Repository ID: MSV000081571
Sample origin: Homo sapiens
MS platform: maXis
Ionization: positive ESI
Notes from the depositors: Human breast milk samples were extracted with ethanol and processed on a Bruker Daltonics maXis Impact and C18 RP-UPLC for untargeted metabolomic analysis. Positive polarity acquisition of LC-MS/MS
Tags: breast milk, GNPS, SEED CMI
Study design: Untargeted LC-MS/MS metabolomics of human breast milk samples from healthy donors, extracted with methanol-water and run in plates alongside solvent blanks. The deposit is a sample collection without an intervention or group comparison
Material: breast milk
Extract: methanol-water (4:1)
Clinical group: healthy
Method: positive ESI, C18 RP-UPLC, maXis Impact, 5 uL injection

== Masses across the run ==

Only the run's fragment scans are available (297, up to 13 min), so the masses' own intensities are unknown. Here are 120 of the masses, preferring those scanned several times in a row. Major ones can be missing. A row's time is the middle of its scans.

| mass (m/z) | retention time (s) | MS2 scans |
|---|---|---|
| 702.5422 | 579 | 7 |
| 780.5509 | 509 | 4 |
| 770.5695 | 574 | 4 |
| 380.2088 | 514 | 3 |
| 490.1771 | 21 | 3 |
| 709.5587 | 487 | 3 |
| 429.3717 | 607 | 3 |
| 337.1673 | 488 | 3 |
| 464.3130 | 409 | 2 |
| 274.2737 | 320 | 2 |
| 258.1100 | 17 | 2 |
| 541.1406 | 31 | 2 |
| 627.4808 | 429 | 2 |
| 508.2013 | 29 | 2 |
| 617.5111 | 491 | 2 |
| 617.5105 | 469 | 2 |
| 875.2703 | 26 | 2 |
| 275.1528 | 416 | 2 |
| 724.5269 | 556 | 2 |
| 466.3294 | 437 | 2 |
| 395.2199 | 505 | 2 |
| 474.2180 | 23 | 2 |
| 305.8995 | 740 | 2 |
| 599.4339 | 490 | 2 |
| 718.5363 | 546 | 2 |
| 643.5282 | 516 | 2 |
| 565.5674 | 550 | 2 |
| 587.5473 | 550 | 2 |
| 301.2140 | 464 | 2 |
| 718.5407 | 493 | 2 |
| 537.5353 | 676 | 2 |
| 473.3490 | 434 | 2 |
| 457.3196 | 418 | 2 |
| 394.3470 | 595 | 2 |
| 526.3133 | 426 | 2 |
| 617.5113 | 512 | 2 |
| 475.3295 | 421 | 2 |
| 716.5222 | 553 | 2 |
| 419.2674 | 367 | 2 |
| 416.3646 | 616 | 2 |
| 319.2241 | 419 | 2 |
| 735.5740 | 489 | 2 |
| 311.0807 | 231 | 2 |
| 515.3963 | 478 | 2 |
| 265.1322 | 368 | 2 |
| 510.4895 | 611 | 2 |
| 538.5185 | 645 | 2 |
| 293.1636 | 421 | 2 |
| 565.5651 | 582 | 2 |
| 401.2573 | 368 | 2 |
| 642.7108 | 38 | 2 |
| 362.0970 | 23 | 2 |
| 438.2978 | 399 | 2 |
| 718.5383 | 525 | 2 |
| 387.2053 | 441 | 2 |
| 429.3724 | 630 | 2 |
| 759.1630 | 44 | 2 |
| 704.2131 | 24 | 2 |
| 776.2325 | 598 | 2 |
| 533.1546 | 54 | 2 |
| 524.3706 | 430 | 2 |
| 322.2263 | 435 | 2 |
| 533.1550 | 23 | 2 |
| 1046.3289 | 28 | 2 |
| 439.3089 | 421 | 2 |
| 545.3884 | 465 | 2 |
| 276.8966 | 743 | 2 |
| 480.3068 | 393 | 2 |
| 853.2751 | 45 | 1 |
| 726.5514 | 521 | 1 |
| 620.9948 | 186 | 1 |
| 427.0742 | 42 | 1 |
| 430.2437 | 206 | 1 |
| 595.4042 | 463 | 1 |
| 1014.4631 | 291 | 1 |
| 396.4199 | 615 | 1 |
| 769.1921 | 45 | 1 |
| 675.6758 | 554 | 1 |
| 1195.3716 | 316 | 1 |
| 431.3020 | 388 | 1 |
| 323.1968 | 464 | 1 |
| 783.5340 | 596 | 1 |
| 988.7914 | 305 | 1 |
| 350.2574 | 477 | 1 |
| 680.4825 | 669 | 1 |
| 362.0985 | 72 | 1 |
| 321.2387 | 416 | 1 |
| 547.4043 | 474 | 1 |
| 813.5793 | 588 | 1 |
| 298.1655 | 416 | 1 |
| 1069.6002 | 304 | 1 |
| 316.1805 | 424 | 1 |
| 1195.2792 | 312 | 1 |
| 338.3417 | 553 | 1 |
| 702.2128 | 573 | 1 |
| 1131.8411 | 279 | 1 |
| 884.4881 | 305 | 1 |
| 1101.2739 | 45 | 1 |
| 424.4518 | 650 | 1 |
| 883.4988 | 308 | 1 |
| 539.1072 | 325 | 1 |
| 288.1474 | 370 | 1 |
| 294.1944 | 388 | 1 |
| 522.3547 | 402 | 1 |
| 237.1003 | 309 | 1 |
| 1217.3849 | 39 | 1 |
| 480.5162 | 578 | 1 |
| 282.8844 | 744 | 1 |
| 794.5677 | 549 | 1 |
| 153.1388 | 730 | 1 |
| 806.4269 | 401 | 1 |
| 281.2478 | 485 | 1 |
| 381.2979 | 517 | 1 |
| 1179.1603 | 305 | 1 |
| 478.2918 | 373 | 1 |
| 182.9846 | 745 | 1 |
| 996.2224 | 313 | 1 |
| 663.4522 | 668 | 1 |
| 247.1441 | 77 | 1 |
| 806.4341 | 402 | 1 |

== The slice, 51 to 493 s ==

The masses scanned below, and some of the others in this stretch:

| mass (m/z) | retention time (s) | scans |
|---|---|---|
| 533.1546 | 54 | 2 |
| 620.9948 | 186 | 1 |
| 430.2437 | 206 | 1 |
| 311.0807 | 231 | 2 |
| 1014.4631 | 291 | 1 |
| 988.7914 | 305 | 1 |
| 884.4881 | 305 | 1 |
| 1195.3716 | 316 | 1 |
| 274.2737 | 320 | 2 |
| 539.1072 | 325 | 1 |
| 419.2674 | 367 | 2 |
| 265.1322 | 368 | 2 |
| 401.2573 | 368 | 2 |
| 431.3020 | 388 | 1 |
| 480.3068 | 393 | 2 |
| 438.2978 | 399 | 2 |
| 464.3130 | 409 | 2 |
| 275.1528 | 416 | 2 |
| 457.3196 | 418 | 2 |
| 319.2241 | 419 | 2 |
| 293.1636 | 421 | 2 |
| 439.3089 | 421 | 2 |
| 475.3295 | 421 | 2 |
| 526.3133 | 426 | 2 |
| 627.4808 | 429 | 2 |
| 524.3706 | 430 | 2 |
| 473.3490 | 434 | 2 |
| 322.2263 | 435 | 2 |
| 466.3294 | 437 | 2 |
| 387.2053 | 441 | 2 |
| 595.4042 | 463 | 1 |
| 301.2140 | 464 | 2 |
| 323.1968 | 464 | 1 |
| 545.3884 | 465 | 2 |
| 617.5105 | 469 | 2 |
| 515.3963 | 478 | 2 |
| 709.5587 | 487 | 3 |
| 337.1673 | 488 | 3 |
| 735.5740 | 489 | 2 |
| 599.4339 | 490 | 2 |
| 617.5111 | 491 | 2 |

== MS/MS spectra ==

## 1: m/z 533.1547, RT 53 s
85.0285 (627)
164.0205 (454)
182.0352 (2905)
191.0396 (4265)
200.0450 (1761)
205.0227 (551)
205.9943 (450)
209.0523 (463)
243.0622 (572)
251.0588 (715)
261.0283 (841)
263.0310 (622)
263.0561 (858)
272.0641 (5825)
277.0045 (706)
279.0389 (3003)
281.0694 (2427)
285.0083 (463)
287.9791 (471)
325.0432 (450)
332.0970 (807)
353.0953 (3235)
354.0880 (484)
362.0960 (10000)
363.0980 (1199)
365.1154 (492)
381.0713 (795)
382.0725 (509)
Low-mass fragments fit 85.0285 C4H5O2+. Formula candidates: C20H29N4O11S+, score 0.17.

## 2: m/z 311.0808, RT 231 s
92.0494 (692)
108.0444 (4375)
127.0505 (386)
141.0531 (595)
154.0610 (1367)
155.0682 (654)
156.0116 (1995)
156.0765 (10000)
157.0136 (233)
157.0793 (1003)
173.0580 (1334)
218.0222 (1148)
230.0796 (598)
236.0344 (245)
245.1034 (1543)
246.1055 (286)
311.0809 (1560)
Likely Sulfadimethoxine, COc1cc(NS(=O)(=O)c2ccc(N)cc2)nc(OC)n1 (C12H14N4O4S, [M+H]+).
Ranked candidates for C12H14N4O4S [M+H]+:
- 78% Sulfadimethoxine, COc1cc(NS(=O)(=O)c2ccc(N)cc2)nc(OC)n1
- 9% sulphamoprine, COc1cc(OC)nc(NS(=O)(=O)c2ccc(N)cc2)n1
- 5% Sulfadoxine, COc1ncnc(NS(=O)(=O)c2ccc(N)cc2)c1OC
- 8% not listed
Annotated peaks:
- m/z 92.0494 C6H6N+
- m/z 108.0444 C6H6NO+
- m/z 154.0610 C6H8N3O2+
- m/z 156.0116 C6H6NO2S+
- m/z 156.0765 C6H10N3O2+
- m/z 173.0580 C9H7N3O+•
- m/z 218.0222 C6H8N3O4S+
- m/z 245.1034 C12H13N4O2+
- m/z 311.0809 C12H15N4O4S+ precursor

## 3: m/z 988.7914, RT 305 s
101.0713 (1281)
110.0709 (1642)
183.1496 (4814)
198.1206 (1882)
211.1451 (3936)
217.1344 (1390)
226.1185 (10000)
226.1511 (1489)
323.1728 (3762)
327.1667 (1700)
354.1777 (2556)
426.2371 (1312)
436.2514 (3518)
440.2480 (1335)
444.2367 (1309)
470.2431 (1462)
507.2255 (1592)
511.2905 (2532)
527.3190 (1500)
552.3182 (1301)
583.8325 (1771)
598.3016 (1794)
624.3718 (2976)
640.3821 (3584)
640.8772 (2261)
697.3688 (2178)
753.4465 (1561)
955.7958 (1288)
Low-mass fragments fit 110.0709 C5H8N3+, 101.0713 C4H9N2O+.

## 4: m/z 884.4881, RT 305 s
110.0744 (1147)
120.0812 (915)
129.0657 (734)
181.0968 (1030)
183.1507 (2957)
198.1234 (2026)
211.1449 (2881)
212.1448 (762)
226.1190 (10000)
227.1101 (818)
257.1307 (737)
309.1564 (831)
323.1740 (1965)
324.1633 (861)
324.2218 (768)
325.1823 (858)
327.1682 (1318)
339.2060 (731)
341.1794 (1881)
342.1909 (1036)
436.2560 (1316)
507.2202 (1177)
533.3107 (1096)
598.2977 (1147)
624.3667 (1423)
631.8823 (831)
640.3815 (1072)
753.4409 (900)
Low-mass fragments fit 129.0657 C5H9N2O2+, 120.0812 C8H10N+.

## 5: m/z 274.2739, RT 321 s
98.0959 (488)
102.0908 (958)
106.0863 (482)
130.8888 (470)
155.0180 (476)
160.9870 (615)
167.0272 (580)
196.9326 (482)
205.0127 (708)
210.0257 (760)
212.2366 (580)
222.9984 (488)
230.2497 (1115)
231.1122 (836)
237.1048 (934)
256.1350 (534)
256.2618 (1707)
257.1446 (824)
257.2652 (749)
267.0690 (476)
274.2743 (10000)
Composition C16H36NO2+; not identified further.

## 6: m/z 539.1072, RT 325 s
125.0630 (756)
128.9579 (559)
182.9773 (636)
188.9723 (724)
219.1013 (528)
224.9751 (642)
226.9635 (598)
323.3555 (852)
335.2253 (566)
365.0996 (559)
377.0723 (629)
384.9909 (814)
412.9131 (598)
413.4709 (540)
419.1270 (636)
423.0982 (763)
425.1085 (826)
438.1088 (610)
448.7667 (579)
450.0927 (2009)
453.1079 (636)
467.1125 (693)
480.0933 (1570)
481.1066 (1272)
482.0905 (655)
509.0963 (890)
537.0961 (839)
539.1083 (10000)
Mass differences fit CH2O to 509.0963, C3H2O3 to 453.1079.

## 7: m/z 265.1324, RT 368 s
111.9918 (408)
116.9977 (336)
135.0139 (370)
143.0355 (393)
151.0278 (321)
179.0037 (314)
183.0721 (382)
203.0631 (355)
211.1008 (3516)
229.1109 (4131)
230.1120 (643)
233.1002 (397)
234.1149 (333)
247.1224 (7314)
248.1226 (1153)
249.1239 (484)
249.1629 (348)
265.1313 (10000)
Mass differences fit H2O to 247.1224, 2 H2O to 229.1109, 3 H2O to 211.1008.

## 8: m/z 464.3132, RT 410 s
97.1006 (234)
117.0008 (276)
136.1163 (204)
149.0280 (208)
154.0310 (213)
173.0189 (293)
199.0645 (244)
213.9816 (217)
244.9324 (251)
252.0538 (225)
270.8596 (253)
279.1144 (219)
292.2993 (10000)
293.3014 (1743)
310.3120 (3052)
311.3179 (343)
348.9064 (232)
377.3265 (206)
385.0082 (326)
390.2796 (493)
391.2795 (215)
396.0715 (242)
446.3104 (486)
C23H47NO6P+; most likely C23H46NO6P as [M+H]+. No structure assigned. A better scan would help confirm this.
Annotated peaks:
- m/z 292.2993 C20H38N+
- m/z 310.3120 C20H40NO+

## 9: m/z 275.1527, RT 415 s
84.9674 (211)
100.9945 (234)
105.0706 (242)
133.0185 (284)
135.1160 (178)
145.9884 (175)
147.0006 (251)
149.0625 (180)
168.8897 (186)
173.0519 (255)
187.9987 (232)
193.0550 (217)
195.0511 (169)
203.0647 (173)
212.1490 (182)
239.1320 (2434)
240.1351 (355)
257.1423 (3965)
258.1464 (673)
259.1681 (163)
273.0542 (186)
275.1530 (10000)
Mass differences fit H2O to 257.1423, 2 H2O to 239.1320. Low-mass fragments fit 105.0706 C8H9+.

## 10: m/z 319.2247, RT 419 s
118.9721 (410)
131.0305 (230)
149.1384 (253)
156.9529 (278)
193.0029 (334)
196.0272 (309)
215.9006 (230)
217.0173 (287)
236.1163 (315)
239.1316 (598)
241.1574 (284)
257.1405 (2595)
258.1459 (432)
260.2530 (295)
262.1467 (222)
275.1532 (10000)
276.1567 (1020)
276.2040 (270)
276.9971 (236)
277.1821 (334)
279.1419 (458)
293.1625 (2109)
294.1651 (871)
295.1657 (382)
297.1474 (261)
Composition C18H32NaO3+; not identified further. This ion alone may not settle the call. Some main peaks are unassigned, so the spectrum may be mixed.

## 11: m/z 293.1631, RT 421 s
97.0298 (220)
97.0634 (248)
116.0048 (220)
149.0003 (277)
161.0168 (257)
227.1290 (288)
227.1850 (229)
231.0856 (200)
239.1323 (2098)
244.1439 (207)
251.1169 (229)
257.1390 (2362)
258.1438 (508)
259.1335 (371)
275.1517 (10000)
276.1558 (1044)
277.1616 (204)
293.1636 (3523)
Mass differences fit H2O to 275.1517, 3 H2O to 239.1323.

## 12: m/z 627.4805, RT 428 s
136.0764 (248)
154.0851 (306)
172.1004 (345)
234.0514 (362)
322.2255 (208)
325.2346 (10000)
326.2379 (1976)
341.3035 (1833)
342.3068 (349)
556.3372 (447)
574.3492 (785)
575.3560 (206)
Best ion formula, uncertain: C34H68NaO8+.
Annotated peaks:
- m/z 325.2346 C17H34NaO4+
- m/z 341.3035 C21H41O3+

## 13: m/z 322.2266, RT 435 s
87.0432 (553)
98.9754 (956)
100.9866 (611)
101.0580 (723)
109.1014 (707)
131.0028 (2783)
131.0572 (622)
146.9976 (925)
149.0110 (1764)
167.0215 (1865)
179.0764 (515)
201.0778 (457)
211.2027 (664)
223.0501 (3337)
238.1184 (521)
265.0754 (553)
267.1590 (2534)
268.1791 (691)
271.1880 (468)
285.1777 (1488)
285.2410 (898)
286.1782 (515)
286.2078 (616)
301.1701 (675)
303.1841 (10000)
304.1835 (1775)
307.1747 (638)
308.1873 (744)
Low-mass fragments fit 109.1014 C8H13+, 87.0432 C4H7O2+.

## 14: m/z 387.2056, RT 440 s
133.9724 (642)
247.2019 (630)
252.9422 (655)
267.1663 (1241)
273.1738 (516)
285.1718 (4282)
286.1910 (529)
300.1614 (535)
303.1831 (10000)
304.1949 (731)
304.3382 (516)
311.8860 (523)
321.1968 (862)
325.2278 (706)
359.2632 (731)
Formula candidates: C17H31N4O4S+, score 0.09.

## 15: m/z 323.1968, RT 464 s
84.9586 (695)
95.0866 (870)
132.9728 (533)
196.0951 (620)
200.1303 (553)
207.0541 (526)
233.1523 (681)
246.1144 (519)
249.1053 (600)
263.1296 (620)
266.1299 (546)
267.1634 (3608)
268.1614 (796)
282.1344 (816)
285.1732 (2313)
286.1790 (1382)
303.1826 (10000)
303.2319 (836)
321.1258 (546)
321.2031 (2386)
Best ion formula, uncertain: C20H28NaO2+. This ion alone may not settle the call. Some main peaks are unassigned, so the spectrum may be mixed.

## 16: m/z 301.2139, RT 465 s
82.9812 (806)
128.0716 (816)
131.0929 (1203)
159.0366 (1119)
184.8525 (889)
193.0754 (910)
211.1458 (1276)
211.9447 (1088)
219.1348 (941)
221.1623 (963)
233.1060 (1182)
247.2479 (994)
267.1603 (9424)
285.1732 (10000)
Best ion formula, uncertain: C18H30NaO2+. A better scan would help confirm this. Some main peaks are unassigned, so the spectrum may be mixed.

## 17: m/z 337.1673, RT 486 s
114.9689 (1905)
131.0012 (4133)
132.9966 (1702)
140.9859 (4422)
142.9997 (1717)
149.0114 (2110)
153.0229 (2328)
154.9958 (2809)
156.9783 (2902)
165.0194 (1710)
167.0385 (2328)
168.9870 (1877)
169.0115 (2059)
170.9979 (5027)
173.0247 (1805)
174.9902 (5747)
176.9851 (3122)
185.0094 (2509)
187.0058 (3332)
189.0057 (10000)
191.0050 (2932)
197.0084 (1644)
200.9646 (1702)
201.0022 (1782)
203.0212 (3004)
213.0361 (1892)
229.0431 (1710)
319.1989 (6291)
Likely metal adduct ion. A better scan would help confirm this.

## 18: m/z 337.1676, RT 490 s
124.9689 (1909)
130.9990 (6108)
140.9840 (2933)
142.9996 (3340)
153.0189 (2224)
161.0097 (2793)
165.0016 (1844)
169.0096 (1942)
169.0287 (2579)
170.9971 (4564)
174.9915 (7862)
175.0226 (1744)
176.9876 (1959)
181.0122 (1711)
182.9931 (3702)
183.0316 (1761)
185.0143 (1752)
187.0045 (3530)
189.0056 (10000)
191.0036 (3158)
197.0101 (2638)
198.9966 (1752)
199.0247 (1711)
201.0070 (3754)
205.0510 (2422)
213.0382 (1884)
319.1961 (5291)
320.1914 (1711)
Likely metal adduct ion. A better scan would help confirm this.

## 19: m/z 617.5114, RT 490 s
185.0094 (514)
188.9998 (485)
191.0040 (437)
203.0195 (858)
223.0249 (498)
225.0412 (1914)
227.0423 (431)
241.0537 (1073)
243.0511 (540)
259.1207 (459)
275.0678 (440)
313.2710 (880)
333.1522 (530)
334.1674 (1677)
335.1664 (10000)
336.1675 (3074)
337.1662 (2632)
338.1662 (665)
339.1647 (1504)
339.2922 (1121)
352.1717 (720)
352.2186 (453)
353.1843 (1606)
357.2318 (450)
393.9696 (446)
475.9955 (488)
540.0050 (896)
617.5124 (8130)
Best ion formula, uncertain: C37H70NaO5+. This spectrum alone may not be enough to confirm it.

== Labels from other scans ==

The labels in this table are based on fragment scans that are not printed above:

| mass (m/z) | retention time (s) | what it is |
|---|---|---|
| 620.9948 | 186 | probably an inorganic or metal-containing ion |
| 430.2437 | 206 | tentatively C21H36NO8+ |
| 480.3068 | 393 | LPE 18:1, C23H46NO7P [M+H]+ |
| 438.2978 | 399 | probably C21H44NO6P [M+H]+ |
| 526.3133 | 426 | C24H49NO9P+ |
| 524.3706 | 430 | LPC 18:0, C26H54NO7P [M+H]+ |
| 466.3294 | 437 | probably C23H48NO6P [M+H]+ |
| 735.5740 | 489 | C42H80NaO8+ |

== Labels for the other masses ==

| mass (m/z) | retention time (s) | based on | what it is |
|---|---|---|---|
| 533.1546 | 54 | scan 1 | not assigned |
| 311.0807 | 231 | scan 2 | likely Sulfadimethoxine, C12H14N4O4S [M+H]+, often an added standard |
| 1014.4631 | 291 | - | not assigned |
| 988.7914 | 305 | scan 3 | not assigned |
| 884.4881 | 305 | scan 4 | not assigned |
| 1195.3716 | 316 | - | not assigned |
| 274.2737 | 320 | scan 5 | probably C16H36NO2+ |
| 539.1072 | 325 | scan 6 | not assigned |
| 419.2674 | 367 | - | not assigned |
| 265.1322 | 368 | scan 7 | not assigned |
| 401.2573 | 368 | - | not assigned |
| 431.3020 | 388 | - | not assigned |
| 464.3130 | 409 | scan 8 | probably C23H46NO6P [M+H]+ |
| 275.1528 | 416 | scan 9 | not assigned |
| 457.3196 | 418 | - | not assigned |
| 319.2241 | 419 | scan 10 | probably C18H32NaO3+ (the spectrum may be mixed) |
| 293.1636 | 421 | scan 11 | not assigned |
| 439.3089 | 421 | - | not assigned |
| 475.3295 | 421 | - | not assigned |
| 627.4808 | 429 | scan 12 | tentatively C34H68NaO8+ |
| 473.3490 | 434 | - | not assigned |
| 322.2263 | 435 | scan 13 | not assigned |
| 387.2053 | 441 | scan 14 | not assigned |
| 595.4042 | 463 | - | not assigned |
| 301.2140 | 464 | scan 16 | tentatively C18H30NaO2+ (the spectrum may be mixed) |
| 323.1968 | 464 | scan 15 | tentatively C20H28NaO2+ (the spectrum may be mixed) |
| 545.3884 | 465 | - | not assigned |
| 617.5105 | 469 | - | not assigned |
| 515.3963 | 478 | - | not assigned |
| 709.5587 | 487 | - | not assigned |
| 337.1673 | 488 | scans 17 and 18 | probably a metal adduct ion |
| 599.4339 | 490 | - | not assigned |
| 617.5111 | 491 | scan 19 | tentatively C37H70NaO5+ |